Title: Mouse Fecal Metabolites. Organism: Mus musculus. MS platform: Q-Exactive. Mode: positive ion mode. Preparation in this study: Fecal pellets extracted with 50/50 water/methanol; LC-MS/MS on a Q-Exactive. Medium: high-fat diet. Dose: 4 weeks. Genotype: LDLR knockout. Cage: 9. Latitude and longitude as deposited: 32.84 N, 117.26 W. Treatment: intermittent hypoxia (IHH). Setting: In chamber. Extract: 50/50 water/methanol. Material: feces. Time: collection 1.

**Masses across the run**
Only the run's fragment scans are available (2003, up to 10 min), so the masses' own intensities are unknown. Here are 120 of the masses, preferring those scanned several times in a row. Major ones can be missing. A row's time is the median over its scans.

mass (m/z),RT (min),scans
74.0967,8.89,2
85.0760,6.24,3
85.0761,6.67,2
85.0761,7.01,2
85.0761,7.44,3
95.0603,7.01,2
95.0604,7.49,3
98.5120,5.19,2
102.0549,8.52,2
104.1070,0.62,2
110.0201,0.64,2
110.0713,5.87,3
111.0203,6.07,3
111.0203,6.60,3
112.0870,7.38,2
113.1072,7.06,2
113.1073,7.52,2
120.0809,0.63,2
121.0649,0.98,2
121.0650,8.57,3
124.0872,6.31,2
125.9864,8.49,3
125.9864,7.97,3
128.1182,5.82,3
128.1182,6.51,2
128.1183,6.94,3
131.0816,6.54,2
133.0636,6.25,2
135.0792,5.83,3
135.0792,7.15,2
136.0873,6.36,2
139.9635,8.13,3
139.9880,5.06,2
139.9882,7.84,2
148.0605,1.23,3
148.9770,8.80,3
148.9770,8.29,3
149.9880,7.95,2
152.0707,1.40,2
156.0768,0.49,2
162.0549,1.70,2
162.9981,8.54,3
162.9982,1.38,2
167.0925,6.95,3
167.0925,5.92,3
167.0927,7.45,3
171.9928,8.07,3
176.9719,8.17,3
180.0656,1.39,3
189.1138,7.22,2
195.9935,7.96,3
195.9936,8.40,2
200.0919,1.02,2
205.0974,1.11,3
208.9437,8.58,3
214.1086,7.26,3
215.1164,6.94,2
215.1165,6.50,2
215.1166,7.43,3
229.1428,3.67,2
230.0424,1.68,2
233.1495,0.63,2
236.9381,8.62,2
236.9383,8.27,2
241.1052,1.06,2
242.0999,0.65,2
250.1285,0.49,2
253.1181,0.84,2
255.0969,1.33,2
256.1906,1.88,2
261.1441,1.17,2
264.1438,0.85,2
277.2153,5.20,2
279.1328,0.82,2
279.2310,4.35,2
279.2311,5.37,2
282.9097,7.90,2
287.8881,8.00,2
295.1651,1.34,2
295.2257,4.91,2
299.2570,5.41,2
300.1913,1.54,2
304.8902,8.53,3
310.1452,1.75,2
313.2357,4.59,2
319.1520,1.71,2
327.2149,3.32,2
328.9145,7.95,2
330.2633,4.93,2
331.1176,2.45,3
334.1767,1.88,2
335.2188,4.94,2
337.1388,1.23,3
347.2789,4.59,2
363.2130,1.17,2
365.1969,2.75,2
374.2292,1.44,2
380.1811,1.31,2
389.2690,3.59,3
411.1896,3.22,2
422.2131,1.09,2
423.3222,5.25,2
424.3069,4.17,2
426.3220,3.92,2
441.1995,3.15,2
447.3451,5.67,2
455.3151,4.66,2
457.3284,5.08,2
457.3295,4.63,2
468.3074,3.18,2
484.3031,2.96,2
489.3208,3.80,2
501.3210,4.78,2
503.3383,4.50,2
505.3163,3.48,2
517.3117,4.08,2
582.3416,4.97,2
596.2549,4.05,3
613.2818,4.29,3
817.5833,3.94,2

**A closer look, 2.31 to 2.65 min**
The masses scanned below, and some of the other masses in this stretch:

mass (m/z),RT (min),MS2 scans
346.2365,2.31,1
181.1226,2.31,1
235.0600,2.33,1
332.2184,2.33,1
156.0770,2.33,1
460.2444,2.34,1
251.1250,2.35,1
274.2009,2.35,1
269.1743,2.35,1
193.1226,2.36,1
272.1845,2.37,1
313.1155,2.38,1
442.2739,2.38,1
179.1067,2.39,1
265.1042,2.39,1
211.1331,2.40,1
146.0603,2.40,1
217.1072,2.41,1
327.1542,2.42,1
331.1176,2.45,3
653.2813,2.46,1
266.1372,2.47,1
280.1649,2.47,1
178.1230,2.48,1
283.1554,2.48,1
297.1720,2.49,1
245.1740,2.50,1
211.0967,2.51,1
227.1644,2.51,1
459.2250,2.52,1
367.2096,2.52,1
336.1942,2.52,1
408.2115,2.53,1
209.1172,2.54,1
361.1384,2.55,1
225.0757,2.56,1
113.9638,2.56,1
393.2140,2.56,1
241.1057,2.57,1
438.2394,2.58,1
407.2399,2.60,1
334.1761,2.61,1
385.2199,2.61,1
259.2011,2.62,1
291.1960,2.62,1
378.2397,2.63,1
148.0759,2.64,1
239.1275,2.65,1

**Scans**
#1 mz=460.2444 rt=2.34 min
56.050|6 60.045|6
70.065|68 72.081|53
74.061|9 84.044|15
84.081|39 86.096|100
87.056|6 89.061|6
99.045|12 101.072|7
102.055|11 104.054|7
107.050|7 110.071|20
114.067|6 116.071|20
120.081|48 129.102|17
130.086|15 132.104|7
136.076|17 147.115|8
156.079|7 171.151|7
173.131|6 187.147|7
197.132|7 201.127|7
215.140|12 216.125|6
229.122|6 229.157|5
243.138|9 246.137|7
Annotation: Best ion formula, uncertain: C24H34N3O6+. This ion alone may not settle the call.
Peak assignments: 56.050 C3H6N+; 60.045 C2H6NO+; 70.065 C4H8N+; 72.081 C4H10N+; 74.061 C3H8NO+; 84.044 C4H6NO+; 84.081 C5H10N+; 86.096 C5H12N+; 87.056 C3H7N2O+; 99.045 C5H7O2+; 101.072 C4H9N2O+; 102.055 C4H8NO2+; 107.050 C7H7O+; 110.071 C5H8N3+; 116.071 C5H10NO2+; 120.081 C8H10N+; 129.102 C6H13N2O+; 130.086 C6H12NO2+; 136.076 C8H10NO+; 187.147 C14H19+; 197.132 C15H17+; 201.127 C14H17O+; 215.140 C10H19N2O3+; 229.122 C15H17O2+; 243.138 C16H19O2+

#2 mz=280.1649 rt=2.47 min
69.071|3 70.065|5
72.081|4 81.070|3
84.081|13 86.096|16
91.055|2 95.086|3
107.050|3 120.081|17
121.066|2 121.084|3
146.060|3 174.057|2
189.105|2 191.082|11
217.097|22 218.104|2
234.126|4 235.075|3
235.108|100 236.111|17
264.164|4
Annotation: Best ion formula, uncertain: C14H22N3O3+.
Peak assignments: 70.065 C4H8N+; 84.081 C5H10N+; 86.096 C5H12N+; 120.081 C8H10N+; 191.082 C10H11N2O2+; 217.097 C12H13N2O2+; 235.108 C12H15N2O3+

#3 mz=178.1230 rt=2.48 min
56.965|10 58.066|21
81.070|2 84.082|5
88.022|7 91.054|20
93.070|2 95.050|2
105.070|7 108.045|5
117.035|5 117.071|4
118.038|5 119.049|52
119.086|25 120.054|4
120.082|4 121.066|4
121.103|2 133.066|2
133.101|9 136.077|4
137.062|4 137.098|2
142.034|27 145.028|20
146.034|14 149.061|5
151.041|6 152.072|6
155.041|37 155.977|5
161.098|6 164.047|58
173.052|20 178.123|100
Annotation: The ion is C11H16NO+.

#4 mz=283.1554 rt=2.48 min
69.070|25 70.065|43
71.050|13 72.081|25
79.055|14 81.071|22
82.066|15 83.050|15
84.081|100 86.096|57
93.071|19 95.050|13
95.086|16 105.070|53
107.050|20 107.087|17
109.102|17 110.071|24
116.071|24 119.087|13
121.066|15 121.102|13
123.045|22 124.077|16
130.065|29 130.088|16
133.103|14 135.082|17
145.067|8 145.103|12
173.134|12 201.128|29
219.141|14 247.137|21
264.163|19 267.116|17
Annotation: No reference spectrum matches. Ranked ion formulas (unconfirmed): C16H19N4O+, score 0.16; C14H24N2O2P+, score 0.11. Neutral losses: C6H10O5 to 121.102. Low-mass fragments fit 130.065 C9H8N+, 123.045 C7H7O2+, 121.102 C9H13+, 121.066 C8H9O+, 119.087 C9H11+, 116.071 C5H10NO2+, 109.102 C8H13+, 107.087 C8H11+, 107.050 C7H7O+, 105.070 C8H9+, 95.086 C7H11+, 93.071 C7H9+, 86.096 C5H12N+, 84.081 C5H10N+, 83.050 C5H7O+, 82.066 C5H8N+, 81.071 C6H9+, 79.055 C6H7+, 72.081 C4H10N+, 71.050 C4H7O+, 70.065 C4H8N+, 69.070 C5H9+.

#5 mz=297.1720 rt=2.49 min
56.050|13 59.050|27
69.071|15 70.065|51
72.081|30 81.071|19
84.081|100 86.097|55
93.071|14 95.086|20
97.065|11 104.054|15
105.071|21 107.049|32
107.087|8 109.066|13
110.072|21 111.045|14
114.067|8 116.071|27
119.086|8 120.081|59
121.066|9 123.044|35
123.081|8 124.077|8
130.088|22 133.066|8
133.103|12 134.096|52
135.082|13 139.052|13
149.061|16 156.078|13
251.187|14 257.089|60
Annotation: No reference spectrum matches. Formula: undetermined. Low-mass fragments fit 134.096 C9H12N+, 123.081 C8H11O+, 121.066 C8H9O+, 120.081 C8H10N+, 119.086 C9H11+, 111.045 C6H7O2+, 109.066 C7H9O+, 107.087 C8H11+, 105.071 C8H9+, 95.086 C7H11+, 93.071 C7H9+, 86.097 C5H12N+, 84.081 C5H10N+, 81.071 C6H9+, 72.081 C4H10N+, 70.065 C4H8N+, 69.071 C5H9+, 59.050 C3H7O+, 56.050 C3H6N+.

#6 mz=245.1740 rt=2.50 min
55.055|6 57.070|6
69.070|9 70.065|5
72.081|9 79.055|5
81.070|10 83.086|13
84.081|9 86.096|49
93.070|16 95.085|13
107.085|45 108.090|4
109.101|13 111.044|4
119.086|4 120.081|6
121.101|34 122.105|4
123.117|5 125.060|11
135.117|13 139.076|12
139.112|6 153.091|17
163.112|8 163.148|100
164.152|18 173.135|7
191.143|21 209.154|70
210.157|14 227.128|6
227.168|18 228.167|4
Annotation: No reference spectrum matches. Formula: undetermined. Neutral losses: 2 H2O to 209.154, 3 H2O to 191.143. Low-mass fragments fit 120.081 C8H10N+, 109.101 C8H13+, 95.085 C7H11+, 86.096 C5H12N+, 84.081 C5H10N+, 83.086 C6H11+, 81.070 C6H9+, 72.081 C4H10N+, 69.070 C5H9+, 57.070 C4H9+, 55.055 C4H7+.

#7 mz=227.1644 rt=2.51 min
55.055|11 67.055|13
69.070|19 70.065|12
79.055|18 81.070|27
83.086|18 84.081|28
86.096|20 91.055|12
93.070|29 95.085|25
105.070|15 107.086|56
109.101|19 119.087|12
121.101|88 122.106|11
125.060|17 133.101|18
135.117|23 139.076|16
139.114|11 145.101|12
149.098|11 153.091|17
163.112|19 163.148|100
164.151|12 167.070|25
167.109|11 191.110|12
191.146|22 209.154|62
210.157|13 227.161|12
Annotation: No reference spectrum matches. Formula: undetermined. Neutral losses: H2O to 209.154, CH2O2 + H2O to 163.148. Low-mass fragments fit 163.148 C12H19+, 135.117 C10H15+, 121.101 C9H13+, 109.101 C8H13+, 107.086 C8H11+, 95.085 C7H11+, 93.070 C7H9+, 83.086 C6H11+, 81.070 C6H9+, 79.055 C6H7+, 69.070 C5H9+, 67.055 C5H7+, 55.055 C4H7+.

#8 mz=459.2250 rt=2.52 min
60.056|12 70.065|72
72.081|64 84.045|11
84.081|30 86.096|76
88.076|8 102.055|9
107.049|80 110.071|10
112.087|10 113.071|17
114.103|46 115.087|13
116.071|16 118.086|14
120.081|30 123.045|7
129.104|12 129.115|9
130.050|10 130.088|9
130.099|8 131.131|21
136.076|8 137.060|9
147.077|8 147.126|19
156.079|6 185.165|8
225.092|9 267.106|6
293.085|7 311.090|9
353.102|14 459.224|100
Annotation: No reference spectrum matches. Formula: undetermined. Low-mass fragments fit 130.050 C5H8NO3+, 123.045 C7H7O2+, 120.081 C8H10N+, 118.086 C5H12NO2+, 116.071 C5H10NO2+, 115.087 C5H11N2O+, 113.071 C5H9N2O+, 102.055 C4H8NO2+, 88.076 C4H10NO+, 86.096 C5H12N+, 84.081 C5H10N+, 84.045 C4H6NO+, 72.081 C4H10N+, 70.065 C4H8N+.

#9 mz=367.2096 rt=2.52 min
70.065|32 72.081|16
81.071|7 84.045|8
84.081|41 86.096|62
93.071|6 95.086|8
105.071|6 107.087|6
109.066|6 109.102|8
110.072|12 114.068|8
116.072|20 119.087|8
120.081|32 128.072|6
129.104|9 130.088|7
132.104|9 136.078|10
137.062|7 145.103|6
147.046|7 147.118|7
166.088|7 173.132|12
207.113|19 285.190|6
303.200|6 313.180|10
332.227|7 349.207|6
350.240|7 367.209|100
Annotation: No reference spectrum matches. Formula: undetermined. Neutral losses: 3 H2O to 313.180. Low-mass fragments fit 147.118 C11H15+, 120.081 C8H10N+, 109.102 C8H13+, 109.066 C7H9O+, 107.087 C8H11+, 105.071 C8H9+, 95.086 C7H11+, 93.071 C7H9+, 86.096 C5H12N+, 84.081 C5H10N+, 84.045 C4H6NO+, 81.071 C6H9+, 72.081 C4H10N+, 70.065 C4H8N+.

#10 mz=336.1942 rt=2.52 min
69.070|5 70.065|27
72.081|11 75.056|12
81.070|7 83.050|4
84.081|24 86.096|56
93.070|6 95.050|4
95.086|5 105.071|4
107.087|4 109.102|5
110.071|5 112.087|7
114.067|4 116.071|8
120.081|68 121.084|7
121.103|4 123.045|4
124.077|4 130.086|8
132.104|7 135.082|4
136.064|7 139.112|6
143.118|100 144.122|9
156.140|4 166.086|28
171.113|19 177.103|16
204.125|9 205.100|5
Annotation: [M+H]+ of C17H25N3O4; a weak lead is Gly-Leu-Phe, CC(C)CC(NC(=O)CN)C(=O)NC(Cc1ccccc1)C(=O)O or something close to it.
Structure candidates for C17H25N3O4 [M+H]+, most likely first: Gly-Leu-Phe, CC(C)CC(NC(=O)CN)C(=O)NC(Cc1ccccc1)C(=O)O, p=0.29; Gly-Phe-Leu, CC(C)CC(NC(=O)C(Cc1ccccc1)NC(=O)CN)C(=O)O, p=0.05; Gly-Phe-Ile, CCC(C)C(NC(=O)C(Cc1ccccc1)NC(=O)CN)C(=O)O, p=0.05; Gly-Ile-Phe, CCC(C)C(NC(=O)CN)C(=O)NC(Cc1ccccc1)C(=O)O, p=0.05; something else, p=0.56
Peak assignments: 69.070 C5H9+; 70.065 C4H8N+; 72.081 C4H10N+; 75.056 C2H7N2O+; 81.070 C6H9+; 84.081 C5H10N+; 86.096 C5H12N+; 93.070 C7H9+; 95.050 C6H7O+; 95.086 C7H11+; 105.071 C8H9+; 109.102 C8H13+; 110.071 C5H8N3+; 112.087 C5H10N3+; 116.071 C5H10NO2+; 120.081 C8H10N+; 130.086 C6H12NO2+; 139.112 C9H15O+; 143.118 C7H15N2O+; 166.086 C9H12NO2+; 171.113 C8H15N2O2+; 177.103 C10H13N2O+; 205.100 C16H13+

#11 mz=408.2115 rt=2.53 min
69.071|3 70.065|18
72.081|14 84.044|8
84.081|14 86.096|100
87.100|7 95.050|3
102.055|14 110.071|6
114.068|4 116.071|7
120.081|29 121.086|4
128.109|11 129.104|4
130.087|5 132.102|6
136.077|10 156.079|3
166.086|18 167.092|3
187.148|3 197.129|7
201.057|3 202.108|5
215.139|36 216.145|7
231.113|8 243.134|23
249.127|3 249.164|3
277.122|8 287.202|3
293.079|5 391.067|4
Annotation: [M+H]+ of C20H29N3O6; a weak lead is Ile-Glu-Phe, CCC(C)C(N)C(=O)NC(CCC(=O)O)C(=O)NC(Cc1ccccc1)C(=O)O or something close to it.
Structure candidates for C20H29N3O6 [M+H]+, most likely first: Ile-Glu-Phe, CCC(C)C(N)C(=O)NC(CCC(=O)O)C(=O)NC(Cc1ccccc1)C(=O)O, p=0.34; Leu-Glu-Phe, CC(C)CC(N)C(=O)NC(CCC(=O)O)C(=O)NC(Cc1ccccc1)C(=O)O, p=0.09; Glu-Ile-Phe, CCC(C)C(NC(=O)C(N)CCC(=O)O)C(=O)NC(Cc1ccccc1)C(=O)O, p=0.04; something else, p=0.53
Peak assignments: 70.065 C4H8N+; 72.081 C4H10N+; 84.044 C4H6NO+; 84.081 C5H10N+; 86.096 C5H12N+; 102.055 C4H8NO2+; 110.071 C5H8N3+; 116.071 C5H10NO2+; 120.081 C8H10N+; 129.104 C6H13N2O+; 130.087 C6H12NO2+; 132.102 C6H14NO2+; 166.086 C9H12NO2+; 197.129 C10H17N2O2+; 202.108 C9H16NO4+; 215.139 C10H19N2O3+; 231.113 C13H15N2O2+; 243.134 C11H19N2O4+; 277.122 C19H17O2+

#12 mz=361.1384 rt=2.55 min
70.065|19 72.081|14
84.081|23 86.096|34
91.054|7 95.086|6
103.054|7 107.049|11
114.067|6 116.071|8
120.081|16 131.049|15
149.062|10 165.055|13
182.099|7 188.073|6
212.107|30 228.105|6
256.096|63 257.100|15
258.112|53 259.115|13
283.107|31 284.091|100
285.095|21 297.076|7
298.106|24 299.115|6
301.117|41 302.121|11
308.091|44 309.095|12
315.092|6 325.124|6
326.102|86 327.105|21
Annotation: Best ion formula, uncertain: C18H21N2O6+. This spectrum alone may not be enough to confirm it.
Peak assignments: 70.065 C4H8N+; 72.081 C4H10N+; 84.081 C5H10N+; 86.096 C5H12N+; 91.054 C7H7+; 95.086 C7H11+; 103.054 C8H7+; 107.049 C7H7O+; 116.071 C5H10NO2+; 120.081 C8H10N+; 131.049 C9H7O+; 165.055 C9H9O3+; 212.107 C14H14NO+; 256.096 C15H14NO3+; 258.112 C15H16NO3+; 283.107 C16H15N2O3+; 284.091 C16H14NO4+; 297.076 C17H13O5+; 298.106 C17H16NO4+; 301.117 C16H17N2O4+; 308.091 C18H14NO4+; 326.102 C18H16NO5+

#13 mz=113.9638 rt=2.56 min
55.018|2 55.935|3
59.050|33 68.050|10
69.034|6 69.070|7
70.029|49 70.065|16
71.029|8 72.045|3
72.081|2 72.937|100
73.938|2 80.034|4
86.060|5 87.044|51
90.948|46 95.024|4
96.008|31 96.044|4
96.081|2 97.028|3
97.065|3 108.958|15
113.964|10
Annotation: Reads as iron adduct ion (FeC2H4NO+).

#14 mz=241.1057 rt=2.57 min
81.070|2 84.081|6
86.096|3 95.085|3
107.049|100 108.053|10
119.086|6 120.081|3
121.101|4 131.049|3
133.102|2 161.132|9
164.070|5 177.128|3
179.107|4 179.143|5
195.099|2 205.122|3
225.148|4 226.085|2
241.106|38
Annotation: Best ion formula, uncertain: C10H18NaO5+. This scan alone may not settle the call.
Peak assignments: 107.049 C7H7O+; 119.086 C9H11+; 241.106 precursor

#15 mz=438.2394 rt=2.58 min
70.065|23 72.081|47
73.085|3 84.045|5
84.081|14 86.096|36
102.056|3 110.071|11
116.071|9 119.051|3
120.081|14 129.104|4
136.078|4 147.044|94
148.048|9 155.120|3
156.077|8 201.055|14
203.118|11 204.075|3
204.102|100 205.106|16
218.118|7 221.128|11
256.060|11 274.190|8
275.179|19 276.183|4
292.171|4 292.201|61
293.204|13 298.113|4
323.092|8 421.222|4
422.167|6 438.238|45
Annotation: [M+H]+ of C25H31N3O4; a weak lead is Dicoumaroyl Spermidine, O=C(C=Cc1ccc(O)cc1)NCCCCNCCCNC(=O)C=Cc1ccc(O)cc1 or something close to it.
Structure candidates for C25H31N3O4 [M+H]+, most likely first: Dicoumaroyl Spermidine, O=C(C=Cc1ccc(O)cc1)NCCCCNCCCNC(=O)C=Cc1ccc(O)cc1, p=0.50; O=C1CC(c2ccc(O)cc2)NCCCN(C(=O)C=Cc2ccc(O)cc2)CCCCN1, p=0.09; O=C1CC(c2ccc(O)cc2)NCCCCN(C(=O)C=Cc2ccc(O)cc2)CCCN1 (in silico), p=0.03; something else, p=0.38
Peak assignments: 70.065 C4H8N+; 72.081 C4H10N+; 84.045 C4H6NO+; 84.081 C5H10N+; 86.096 C5H12N+; 110.071 C5H8N3+; 116.071 C5H10NO2+; 120.081 C8H10N+; 147.044 C9H7O2+; 156.077 C6H10N3O2+; 201.055 C12H9O3+; 203.118 C12H15N2O+; 204.102 C12H14NO2+; 218.118 C13H16NO2+; 221.128 C12H17N2O2+; 256.060 C14H10NO4+; 274.190 C16H24N3O+; 275.179 C21H23+; 292.201 C16H26N3O2+; 438.238 precursor

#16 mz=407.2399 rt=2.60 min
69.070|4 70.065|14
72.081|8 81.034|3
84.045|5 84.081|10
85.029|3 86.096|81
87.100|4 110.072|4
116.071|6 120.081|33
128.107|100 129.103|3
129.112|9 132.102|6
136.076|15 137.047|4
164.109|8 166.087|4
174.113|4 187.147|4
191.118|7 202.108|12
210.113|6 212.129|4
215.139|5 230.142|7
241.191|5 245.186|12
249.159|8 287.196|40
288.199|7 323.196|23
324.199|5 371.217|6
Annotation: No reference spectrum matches. Formula: undetermined. Neutral losses: C6H10O5 to 245.186. Low-mass fragments fit 120.081 C8H10N+, 116.071 C5H10NO2+, 86.096 C5H12N+, 84.081 C5H10N+, 72.081 C4H10N+, 70.065 C4H8N+.

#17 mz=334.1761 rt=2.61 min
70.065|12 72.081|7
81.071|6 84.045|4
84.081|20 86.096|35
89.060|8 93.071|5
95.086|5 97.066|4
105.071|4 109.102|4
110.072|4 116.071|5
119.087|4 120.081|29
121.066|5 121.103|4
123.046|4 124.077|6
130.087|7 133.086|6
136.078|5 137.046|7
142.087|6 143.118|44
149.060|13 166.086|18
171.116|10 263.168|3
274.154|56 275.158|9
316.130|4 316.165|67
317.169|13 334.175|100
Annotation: Ion C17H24N3O4+, likely [M+H]+ of C17H23N3O4; structure open. This scan alone may not settle the call.
Peak assignments: 70.065 C4H8N+; 72.081 C4H10N+; 81.071 C6H9+; 84.045 C4H6NO+; 84.081 C5H10N+; 86.096 C5H12N+; 93.071 C7H9+; 95.086 C7H11+; 97.066 C6H9O+; 105.071 C8H9+; 109.102 C8H13+; 116.071 C5H10NO2+; 120.081 C8H10N+; 130.087 C6H12NO2+; 142.087 C7H12NO2+; 143.118 C7H15N2O+; 149.060 C9H9O2+; 166.086 C9H12NO2+; 171.116 C13H15+; 274.154 C15H20N3O2+; 316.165 C17H22N3O3+; 334.175 precursor

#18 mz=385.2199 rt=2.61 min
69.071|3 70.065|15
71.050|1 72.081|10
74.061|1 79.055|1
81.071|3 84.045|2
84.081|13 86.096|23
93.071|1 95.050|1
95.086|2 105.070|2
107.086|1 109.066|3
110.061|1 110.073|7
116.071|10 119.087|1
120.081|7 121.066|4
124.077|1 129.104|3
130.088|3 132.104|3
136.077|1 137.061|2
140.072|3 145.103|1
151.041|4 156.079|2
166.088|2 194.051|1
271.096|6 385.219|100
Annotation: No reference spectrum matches. Formula: undetermined. Low-mass fragments fit 124.077 C7H10NO+, 120.081 C8H10N+, 116.071 C5H10NO2+, 110.061 C6H8NO+, 109.066 C7H9O+, 107.086 C8H11+, 105.070 C8H9+, 95.086 C7H11+, 93.071 C7H9+, 86.096 C5H12N+, 84.081 C5H10N+, 84.045 C4H6NO+, 81.071 C6H9+, 74.061 C3H8NO+, 72.081 C4H10N+, 70.065 C4H8N+, 69.071 C5H9+.

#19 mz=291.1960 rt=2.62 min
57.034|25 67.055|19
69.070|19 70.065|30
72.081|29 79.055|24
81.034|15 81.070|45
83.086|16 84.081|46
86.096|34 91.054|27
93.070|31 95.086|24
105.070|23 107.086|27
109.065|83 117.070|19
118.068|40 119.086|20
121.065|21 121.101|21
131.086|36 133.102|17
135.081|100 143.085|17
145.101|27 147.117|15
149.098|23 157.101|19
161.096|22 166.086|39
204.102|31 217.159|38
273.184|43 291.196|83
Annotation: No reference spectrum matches. Formula: undetermined. Neutral losses: H2O to 273.184. Low-mass fragments fit 157.101 C12H13+, 147.117 C11H15+, 145.101 C11H13+, 143.085 C11H11+, 133.102 C10H13+, 131.086 C10H11+, 121.101 C9H13+, 119.086 C9H11+, 117.070 C9H9+, 107.086 C8H11+, 105.070 C8H9+, 95.086 C7H11+, 93.070 C7H9+, 91.054 C7H7+, 86.096 C5H12N+, 84.081 C5H10N+, 83.086 C6H11+, 81.070 C6H9+, 79.055 C6H7+, 72.081 C4H10N+, 70.065 C4H8N+, 69.070 C5H9+, 67.055 C5H7+, 57.034 C3H5O+.

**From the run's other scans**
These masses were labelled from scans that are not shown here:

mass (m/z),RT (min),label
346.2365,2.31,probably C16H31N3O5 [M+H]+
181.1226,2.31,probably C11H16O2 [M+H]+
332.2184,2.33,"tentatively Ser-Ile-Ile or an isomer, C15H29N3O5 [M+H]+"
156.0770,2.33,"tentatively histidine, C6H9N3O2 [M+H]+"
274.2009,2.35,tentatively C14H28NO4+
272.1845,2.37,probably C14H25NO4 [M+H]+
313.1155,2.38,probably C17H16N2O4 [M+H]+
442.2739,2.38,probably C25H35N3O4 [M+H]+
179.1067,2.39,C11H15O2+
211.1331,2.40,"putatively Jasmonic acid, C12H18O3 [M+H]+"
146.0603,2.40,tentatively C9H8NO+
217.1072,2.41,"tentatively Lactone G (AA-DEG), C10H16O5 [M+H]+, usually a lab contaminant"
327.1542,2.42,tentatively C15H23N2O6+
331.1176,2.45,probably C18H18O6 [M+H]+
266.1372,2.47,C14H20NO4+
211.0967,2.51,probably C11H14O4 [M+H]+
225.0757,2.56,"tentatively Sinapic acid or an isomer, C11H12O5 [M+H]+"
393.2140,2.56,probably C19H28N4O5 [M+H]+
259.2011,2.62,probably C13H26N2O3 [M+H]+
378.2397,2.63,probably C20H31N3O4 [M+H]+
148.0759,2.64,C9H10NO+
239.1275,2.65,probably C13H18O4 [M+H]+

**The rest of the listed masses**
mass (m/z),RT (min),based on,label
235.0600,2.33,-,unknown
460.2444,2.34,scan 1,tentatively C24H34N3O6+
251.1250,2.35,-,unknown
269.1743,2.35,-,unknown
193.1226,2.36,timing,probably [M+H-H2O]+ of the molecule that gives 211.1331 (putatively Jasmonic acid)
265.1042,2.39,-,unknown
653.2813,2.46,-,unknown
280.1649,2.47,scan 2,tentatively C14H22N3O3+
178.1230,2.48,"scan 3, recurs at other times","probably C11H16NO+ (perhaps background, or a peak's tail)"
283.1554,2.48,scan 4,unknown
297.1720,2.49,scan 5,unknown
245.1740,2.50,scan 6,unknown
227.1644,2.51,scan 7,unknown
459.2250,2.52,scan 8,unknown
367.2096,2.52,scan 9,unknown
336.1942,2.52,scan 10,"tentatively Gly-Leu-Phe or an isomer, C17H25N3O4 [M+H]+"
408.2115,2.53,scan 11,"tentatively Ile-Glu-Phe or an isomer, C20H29N3O6 [M+H]+"
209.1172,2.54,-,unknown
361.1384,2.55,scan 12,tentatively C18H21N2O6+
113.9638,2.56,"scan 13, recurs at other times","probably an iron adduct ion (perhaps background, or a peak's tail)"
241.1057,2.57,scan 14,tentatively C10H18NaO5+
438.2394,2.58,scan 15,"tentatively Dicoumaroyl Spermidine or an isomer, C25H31N3O4 [M+H]+"
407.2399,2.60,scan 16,unknown
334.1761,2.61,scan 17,probably C17H23N3O4 [M+H]+
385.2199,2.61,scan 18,unknown
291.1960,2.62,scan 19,unknown

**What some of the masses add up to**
- At 2.40 min, 2 masses probably come from one molecule, putatively Jasmonic acid (C12H18O3): 211.1331 [M+H]+ and 193.1226 [M+H-H2O]+.